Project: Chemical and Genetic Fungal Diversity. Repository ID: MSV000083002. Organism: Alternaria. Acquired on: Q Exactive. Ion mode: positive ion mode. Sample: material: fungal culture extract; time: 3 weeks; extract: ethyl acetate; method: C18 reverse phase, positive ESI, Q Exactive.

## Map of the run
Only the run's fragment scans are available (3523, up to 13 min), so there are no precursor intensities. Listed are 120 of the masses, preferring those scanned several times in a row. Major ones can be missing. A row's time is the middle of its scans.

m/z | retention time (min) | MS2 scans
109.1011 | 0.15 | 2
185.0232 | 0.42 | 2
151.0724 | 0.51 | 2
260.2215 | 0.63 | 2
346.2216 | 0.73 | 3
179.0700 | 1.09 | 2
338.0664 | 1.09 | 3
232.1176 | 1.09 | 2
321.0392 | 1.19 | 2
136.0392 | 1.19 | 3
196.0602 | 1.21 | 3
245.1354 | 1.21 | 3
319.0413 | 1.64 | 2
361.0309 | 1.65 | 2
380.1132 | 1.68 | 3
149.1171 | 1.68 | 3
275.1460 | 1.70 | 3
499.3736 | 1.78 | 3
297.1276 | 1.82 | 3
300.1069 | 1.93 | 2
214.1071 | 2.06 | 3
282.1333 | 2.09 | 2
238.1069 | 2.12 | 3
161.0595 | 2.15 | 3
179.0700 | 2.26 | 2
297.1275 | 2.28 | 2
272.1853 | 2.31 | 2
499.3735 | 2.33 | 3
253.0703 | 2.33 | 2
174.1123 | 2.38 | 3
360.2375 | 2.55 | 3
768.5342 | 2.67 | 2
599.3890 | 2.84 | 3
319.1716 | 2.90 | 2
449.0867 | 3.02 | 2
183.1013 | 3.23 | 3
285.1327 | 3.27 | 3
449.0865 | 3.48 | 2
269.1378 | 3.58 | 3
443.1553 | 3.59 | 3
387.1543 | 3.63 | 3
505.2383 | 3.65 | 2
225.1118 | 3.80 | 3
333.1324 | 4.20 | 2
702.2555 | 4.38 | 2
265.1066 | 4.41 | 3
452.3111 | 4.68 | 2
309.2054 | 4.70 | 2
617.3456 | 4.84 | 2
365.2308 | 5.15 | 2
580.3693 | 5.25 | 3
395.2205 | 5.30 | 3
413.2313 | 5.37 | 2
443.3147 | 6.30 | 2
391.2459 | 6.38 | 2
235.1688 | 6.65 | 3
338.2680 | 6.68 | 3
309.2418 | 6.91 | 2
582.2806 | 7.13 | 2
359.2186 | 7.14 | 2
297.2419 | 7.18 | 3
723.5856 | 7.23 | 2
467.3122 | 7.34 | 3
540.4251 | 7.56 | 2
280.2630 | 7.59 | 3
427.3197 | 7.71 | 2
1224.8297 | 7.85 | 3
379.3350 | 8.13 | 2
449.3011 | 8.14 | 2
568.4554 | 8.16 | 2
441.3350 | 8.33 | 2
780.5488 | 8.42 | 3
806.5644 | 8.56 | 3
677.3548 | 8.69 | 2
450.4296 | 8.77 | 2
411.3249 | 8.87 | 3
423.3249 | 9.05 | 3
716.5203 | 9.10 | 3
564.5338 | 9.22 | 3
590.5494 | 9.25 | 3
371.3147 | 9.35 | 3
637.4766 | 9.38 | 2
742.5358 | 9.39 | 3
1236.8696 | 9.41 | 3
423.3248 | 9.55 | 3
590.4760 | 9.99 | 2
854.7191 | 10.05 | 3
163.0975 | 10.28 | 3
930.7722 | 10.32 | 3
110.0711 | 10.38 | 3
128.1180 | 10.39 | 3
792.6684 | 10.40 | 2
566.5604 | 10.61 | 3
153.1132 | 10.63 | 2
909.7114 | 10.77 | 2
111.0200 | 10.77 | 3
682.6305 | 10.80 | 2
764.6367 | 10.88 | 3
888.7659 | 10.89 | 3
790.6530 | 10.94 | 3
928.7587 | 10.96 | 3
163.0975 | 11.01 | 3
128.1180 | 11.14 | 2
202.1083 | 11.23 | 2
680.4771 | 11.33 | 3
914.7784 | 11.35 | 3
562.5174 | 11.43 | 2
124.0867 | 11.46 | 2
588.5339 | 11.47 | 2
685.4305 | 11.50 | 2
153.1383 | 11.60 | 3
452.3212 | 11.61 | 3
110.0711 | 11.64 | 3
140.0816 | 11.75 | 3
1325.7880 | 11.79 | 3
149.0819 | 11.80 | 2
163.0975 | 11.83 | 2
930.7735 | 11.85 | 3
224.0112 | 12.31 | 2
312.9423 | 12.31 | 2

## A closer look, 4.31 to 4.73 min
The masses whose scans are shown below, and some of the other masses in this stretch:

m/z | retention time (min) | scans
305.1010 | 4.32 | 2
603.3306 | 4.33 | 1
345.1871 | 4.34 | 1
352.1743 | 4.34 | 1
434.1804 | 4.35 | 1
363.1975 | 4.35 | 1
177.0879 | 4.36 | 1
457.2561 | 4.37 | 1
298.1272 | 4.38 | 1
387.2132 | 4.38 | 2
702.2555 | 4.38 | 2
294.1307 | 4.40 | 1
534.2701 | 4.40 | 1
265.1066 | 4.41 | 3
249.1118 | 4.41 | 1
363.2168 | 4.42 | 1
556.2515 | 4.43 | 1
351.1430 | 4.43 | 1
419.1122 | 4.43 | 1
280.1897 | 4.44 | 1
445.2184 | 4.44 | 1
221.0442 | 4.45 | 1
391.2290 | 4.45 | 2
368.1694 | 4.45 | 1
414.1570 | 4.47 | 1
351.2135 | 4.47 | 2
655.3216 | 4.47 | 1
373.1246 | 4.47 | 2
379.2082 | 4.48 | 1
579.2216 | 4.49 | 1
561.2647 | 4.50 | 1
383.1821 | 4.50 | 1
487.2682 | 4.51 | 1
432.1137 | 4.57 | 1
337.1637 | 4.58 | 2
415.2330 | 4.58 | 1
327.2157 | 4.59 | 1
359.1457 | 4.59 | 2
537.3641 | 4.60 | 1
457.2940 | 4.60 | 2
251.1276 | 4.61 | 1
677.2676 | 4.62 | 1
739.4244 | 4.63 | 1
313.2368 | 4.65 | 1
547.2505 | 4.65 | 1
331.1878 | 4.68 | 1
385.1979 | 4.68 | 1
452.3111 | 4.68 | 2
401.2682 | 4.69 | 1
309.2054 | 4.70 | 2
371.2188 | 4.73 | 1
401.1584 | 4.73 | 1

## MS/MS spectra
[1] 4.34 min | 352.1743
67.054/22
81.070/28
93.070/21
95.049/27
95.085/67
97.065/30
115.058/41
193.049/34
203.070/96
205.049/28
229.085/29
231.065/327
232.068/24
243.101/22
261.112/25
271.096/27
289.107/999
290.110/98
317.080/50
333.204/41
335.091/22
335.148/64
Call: Assigned product ions: 289.107 C16H17O5+, 203.070 C12H11O3+, 95.085 C7H11+. Ion C18H26NO6+, likely [M+NH4]+ of C18H22O6; structure open. Estimated probability 0.99.

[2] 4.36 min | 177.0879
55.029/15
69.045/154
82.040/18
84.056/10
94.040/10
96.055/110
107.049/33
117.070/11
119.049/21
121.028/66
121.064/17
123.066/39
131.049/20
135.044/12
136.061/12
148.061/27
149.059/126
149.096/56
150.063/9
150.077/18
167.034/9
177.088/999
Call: Assigned ions: 148.061 C6H6N5+, 123.066 C5H7N4+, 96.055 C4H6N3+, 69.045 C3H5N2+. The ion is C7H9N6+. Estimated probability 0.99.

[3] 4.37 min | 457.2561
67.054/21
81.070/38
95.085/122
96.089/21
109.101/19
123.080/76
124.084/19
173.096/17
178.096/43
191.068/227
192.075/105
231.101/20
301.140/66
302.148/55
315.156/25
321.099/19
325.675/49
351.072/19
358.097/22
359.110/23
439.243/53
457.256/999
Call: Assigned ions: 191.068 C9H12NaO3+, 123.080 C8H11O+, 95.085 C7H11+. Ion C25H38NaO6+, likely [M+Na]+ of C25H38O6; structure open. Estimated probability 0.91.

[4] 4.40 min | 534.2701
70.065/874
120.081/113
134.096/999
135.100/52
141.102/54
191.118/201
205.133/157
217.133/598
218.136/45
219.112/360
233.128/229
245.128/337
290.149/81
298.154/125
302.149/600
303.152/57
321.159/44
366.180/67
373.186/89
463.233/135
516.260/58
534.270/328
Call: Assigned ions: 302.149 C16H20N3O3+, 217.133 C13H17N2O+, 134.096 C9H12N+, 70.065 C4H8N+. Ion C29H36N5O5+, likely [M+H]+ of C29H35N5O5; structure open. Estimated probability 1.00. Class: Carboxylic acids and derivatives.
Chance of each structure for C29H35N5O5 [M+H]+: CC1NC(=O)C(Cc2ccccc2)N(C)C(=O)CNC(=O)C(Cc2ccccc2)NC(=O)C2CCCN2C1=O (in silico) 0.20; something else 0.80

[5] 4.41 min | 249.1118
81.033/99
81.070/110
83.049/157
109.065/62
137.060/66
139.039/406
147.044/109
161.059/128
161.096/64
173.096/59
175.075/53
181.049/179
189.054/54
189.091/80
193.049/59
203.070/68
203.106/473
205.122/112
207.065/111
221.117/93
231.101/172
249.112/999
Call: Ion C14H17O4+, likely [M+H]+ of C14H16O4; structure open. Estimated probability 0.88.

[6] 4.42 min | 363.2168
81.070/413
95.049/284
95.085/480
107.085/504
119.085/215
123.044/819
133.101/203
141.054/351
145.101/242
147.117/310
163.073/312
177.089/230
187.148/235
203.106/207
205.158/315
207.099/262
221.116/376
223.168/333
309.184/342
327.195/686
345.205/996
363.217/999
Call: Assigned product ions: 345.205 C21H29O4+, 327.195 C21H27O3+, 123.044 C7H7O2+, 107.085 C8H11+. Ion C21H31O5+, likely [M+H]+ of C21H30O5; structure open. Estimated probability 0.93.
Chance of each structure for C21H30O5 [M+H]+: Tricycloalternarene K, CC(CCCC(C)C1=CCC2(C)OC3=C(CC12)C(=O)CCC3O)C(=O)O 0.08; CC(CCCC(C)C1=CCC2(C)OC3=C(CC12)C(=O)C(O)CC3)C(=O)O 0.04; CC(C=O)=CCCC(C)C1=CCC(C)(O)C1CC1=C(O)CCC(O)C1=O 0.03; something else 0.85

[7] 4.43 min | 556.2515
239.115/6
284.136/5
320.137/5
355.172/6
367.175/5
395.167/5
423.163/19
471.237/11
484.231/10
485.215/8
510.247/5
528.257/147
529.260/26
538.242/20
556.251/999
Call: Elutes with scan 4, and together they fit one molecule, C29H35N5O5, as [M+H]+ there and [M+Na]+ here. So this ion is probably C29H35N5NaO5+.

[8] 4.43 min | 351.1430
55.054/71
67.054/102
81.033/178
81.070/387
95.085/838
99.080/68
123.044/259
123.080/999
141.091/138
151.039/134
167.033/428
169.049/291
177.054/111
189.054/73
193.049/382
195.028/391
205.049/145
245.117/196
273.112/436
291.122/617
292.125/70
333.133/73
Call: Ion C18H23O7+, likely [M+H]+ of C18H22O7; structure open. Estimated probability 0.99.
Chance of each structure for C18H22O7 [M+H]+: Alterchromanone A, CC(=O)OC(C)CCCC1CC(=O)c2c(CC(=O)O)cc(O)cc2O1 0.10; CC(=O)OC1CCCC(C)OC(=O)Cc2cc(O)cc(O)c2C(=O)C1 (in silico) 0.08; something else 0.82

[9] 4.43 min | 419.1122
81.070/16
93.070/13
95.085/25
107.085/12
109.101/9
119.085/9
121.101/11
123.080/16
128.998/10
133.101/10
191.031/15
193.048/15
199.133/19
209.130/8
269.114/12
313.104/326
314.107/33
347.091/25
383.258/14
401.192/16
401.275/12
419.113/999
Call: Fragment formulas: 347.091 C16H20NaO5S+, 313.104 C16H18NaO5+, 199.133 C11H19O3+, 123.080 C8H11O+, 95.085 C7H11+, 81.070 C6H9+. Ion C19H24NaO7S+, likely [M+Na]+ of C19H24O7S; structure open. Estimated probability 0.99.
Chance of each structure for C19H24O7S [M+Na]+: CC1CCCC(SCCC(=O)O)CC(=O)c2c(O)cc(O)cc2CC(=O)O1 (in silico) 0.11; COC(=O)CSC1CCCC(C)OC(=O)Cc2cc(O)cc(O)c2C(=O)C1 (in silico) 0.03; something else 0.86

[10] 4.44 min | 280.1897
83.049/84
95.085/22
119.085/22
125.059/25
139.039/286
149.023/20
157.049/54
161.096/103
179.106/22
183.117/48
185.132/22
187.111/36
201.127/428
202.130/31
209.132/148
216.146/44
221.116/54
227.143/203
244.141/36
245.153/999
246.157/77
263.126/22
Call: Assigned ions: 245.153 C16H21O2+, 227.143 C16H19O+, 201.127 C14H17O+, 139.039 C7H7O3+. Ion C16H26NO3+, likely [M+NH4]+ of C16H22O3; structure open. Estimated probability 0.99.

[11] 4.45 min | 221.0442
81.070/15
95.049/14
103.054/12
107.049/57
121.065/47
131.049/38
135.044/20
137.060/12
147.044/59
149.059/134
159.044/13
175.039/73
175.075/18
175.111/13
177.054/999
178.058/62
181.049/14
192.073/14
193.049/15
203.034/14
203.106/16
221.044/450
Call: Assigned product ions: 177.054 C10H9O3+, 175.039 C10H7O3+, 149.059 C9H9O2+, 147.044 C9H7O2+, 121.065 C8H9O+, 107.049 C7H7O+. The ion is C11H9O5+. Estimated probability 1.00.

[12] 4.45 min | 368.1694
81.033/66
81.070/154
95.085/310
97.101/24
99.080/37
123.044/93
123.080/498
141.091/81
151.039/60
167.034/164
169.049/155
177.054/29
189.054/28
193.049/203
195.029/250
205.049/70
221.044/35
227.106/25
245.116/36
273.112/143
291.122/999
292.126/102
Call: Elutes with scan 8, and together they fit one molecule, C18H22O7, as [M+H]+ there and [M+NH4]+ here. That would make the ion C18H26NO7+.
Chance of each structure for C18H22O7 [M+NH4]+: CC(=O)OC1CCCC(C)OC(=O)Cc2cc(O)cc(O)c2C(=O)C1 (in silico) 0.15; Alterchromanone A, CC(=O)OC(C)CCCC1CC(=O)c2c(CC(=O)O)cc(O)cc2O1 0.06; something else 0.79

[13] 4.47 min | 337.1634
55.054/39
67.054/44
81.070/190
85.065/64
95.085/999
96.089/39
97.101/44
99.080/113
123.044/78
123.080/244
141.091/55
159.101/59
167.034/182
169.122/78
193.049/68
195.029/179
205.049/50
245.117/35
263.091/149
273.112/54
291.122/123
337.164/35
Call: Fragment formulas: 167.034 C8H7O4+, 123.080 C8H11O+, 95.085 C7H11+, 81.070 C6H9+. Ion formula probably C18H25O6+. Estimated probability 0.82.

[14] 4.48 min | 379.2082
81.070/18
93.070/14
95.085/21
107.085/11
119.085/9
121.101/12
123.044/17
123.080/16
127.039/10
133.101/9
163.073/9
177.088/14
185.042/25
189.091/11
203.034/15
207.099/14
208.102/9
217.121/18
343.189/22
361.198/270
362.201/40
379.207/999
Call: Ion C19H32NaO6+, likely [M+Na]+ of C19H32O6; structure open. Estimated probability 0.95.

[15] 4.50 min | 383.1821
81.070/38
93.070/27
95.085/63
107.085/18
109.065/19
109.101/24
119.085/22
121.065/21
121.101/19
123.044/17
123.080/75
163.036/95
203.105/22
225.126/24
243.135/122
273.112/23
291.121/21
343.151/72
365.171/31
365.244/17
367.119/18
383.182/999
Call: Ion C21H28NaO5+, likely [M+Na]+ of C21H28O5; structure open. Estimated probability 0.99.
Chance of each structure for C21H28O5 [M+Na]+: CC1CC(=O)C2=C(O1)OC1(C)CCC3(O)C(C)(C)C(=O)C=CC3(C)C1C2 0.08; CC1CC(=O)C2=C(O1)OC1(C)CCC3C(C)(C)C4OC4C(=O)C3(C)C1C2 0.04; something else 0.88

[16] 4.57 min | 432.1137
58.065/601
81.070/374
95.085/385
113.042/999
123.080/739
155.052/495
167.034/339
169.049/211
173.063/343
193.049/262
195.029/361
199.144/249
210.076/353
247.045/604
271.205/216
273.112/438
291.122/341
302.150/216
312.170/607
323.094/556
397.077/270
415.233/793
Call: Precursor loses H2O + NH3 to 397.077. Small ions: 169.049 C8H9O4+, 123.080 C8H11O+, 95.085 C7H11+, 81.070 C6H9+, 58.065 C3H8N+. No formula scored well. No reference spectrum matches.

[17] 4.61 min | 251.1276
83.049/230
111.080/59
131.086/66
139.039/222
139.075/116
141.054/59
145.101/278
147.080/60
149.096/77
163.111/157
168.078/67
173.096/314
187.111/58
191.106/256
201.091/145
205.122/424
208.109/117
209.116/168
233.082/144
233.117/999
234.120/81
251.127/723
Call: Assigned product ions: 233.117 C14H17O3+, 205.122 C13H17O2+, 191.106 C12H15O2+, 173.096 C12H13O+, 145.101 C11H13+, 83.049 C5H7O+. Ion C14H19O4+, likely [M+H]+ of C14H18O4; structure open. Estimated probability 0.92.

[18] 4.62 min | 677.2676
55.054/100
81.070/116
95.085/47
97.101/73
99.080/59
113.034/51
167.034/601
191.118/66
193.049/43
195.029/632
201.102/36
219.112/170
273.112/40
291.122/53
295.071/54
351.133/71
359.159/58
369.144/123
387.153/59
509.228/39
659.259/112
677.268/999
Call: Precursor loses H2O to 659.259. Small ions: 113.034 C4H5N2O2+, 99.080 C6H11O+, 97.101 C7H13+, 81.070 C6H9+, 55.054 C4H7+. Ranked ion formulas (unconfirmed): C36H41N2O11+ 0.10. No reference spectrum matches.

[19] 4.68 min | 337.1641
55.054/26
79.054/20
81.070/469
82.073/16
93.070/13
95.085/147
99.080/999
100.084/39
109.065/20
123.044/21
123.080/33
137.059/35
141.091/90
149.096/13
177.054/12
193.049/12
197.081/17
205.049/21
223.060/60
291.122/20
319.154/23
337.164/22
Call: Assigned product ions: 99.080 C6H11O+, 81.070 C6H9+. Ion C18H25O6+, likely [M+H]+ of C18H24O6; structure open. Estimated probability 0.98.
Chance of each structure for C18H24O6 [M+H]+: CCOC(=O)Cc1cc(O)cc(O)c1C(=O)CC1CCCC(C)O1 (in silico) 0.19; something else 0.81

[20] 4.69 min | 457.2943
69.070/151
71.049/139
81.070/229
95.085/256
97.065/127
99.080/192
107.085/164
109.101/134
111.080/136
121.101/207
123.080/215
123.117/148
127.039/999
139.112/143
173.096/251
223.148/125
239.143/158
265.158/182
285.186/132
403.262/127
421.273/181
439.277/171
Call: Precursor loses 2 H2O to 421.273, 3 H2O to 403.262. Peaks explained: 173.096 C12H13O+, 127.039 C6H7O3+, 95.085 C7H11+, 81.070 C6H9+. Ion formula probably C28H41O5+. Estimated probability 0.62.

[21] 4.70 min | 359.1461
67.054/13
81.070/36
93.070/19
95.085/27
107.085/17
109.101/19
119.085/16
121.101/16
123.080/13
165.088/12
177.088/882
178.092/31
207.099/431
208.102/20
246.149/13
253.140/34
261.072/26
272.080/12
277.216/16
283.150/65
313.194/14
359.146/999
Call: Comes out with scan 19, and together they fit one molecule, C18H24O6, as [M+H]+ there and [M+Na]+ here. That would make the ion C18H24NaO6+.

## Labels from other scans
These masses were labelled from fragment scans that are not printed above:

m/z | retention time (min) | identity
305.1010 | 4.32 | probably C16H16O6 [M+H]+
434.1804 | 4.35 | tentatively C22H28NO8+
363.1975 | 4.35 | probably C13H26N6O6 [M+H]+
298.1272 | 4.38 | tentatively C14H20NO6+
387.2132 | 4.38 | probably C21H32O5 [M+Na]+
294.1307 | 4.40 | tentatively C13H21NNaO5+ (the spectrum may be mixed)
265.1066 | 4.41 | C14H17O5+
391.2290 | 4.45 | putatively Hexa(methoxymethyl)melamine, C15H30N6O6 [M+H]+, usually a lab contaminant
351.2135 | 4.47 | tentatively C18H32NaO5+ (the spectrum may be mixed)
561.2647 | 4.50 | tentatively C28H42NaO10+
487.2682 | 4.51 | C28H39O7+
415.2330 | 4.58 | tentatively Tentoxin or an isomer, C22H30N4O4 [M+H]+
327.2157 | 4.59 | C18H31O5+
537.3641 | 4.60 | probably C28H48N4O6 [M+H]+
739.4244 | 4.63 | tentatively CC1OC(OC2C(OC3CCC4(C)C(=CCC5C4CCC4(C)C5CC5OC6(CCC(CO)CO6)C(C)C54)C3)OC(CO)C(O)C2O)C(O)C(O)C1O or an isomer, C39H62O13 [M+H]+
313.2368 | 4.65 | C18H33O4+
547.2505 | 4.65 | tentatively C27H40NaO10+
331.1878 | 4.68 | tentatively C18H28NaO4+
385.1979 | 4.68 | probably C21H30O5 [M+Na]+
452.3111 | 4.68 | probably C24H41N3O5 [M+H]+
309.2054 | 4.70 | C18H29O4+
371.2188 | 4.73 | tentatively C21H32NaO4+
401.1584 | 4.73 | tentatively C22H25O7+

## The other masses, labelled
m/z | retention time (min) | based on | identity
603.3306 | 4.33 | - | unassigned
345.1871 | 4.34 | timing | probably [M+H-H2O]+ of the molecule that gives 363.1975 (C13H26N6O6)
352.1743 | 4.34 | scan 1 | probably C18H22O6 [M+NH4]+
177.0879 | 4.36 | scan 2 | C7H9N6+
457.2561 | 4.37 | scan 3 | probably C25H38O6 [M+Na]+
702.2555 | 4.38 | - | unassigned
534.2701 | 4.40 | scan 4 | probably C29H35N5O5 [M+H]+
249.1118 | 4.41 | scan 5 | probably C14H16O4 [M+H]+
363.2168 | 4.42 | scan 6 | probably C21H30O5 [M+H]+
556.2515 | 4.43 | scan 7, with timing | probably [M+Na]+ of the molecule that gives 534.2701 (C29H35N5O5)
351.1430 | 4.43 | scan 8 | probably C18H22O7 [M+H]+
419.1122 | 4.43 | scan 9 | probably C19H24O7S [M+Na]+
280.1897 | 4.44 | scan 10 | probably C16H22O3 [M+NH4]+
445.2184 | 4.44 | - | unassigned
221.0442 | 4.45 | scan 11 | C11H9O5+
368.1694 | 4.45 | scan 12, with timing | probably [M+NH4]+ of the molecule that gives 351.1430 (C18H22O7)
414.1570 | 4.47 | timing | probably [M+NH4]+ of the molecule that gives 419.1122 (C19H24O7S)
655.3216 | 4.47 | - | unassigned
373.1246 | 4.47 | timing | probably [M+Na]+ of the molecule that gives 351.1430 (C18H22O7)
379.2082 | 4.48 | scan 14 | probably C19H32O6 [M+Na]+
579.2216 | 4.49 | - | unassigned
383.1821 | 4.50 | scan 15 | probably C21H28O5 [M+Na]+
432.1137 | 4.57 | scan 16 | unassigned
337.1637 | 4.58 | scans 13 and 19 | probably C18H24O6 [M+H]+
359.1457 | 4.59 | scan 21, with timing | probably [M+Na]+ of the molecule that gives 337.1637 (C18H24O6)
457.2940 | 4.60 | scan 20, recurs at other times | tentatively C28H41O5+ (perhaps background, or a peak's tail)
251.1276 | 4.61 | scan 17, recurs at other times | probably C14H18O4 [M+H]+ (perhaps background, or a peak's tail)
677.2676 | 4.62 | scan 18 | unassigned
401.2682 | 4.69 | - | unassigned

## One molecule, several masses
- At 4.35 min, 2 masses probably come from one molecule, C13H26N6O6: 363.1975 [M+H]+ and 345.1871 [M+H-H2O]+.
- At 4.40 min, 2 masses probably come from one molecule, C29H35N5O5: 534.2701 [M+H]+ and 556.2515 [M+Na]+.
- At 4.43 min, 3 masses probably come from one molecule, C18H22O7: 351.1430 [M+H]+, 373.1246 [M+Na]+ and 368.1694 [M+NH4]+.
- At 4.43 min, 2 masses probably come from one molecule, C19H24O7S: 419.1122 [M+Na]+ and 414.1570 [M+NH4]+.
- At 4.58 min, 2 masses probably come from one molecule, C18H24O6: 337.1637 [M+H]+ and 359.1457 [M+Na]+.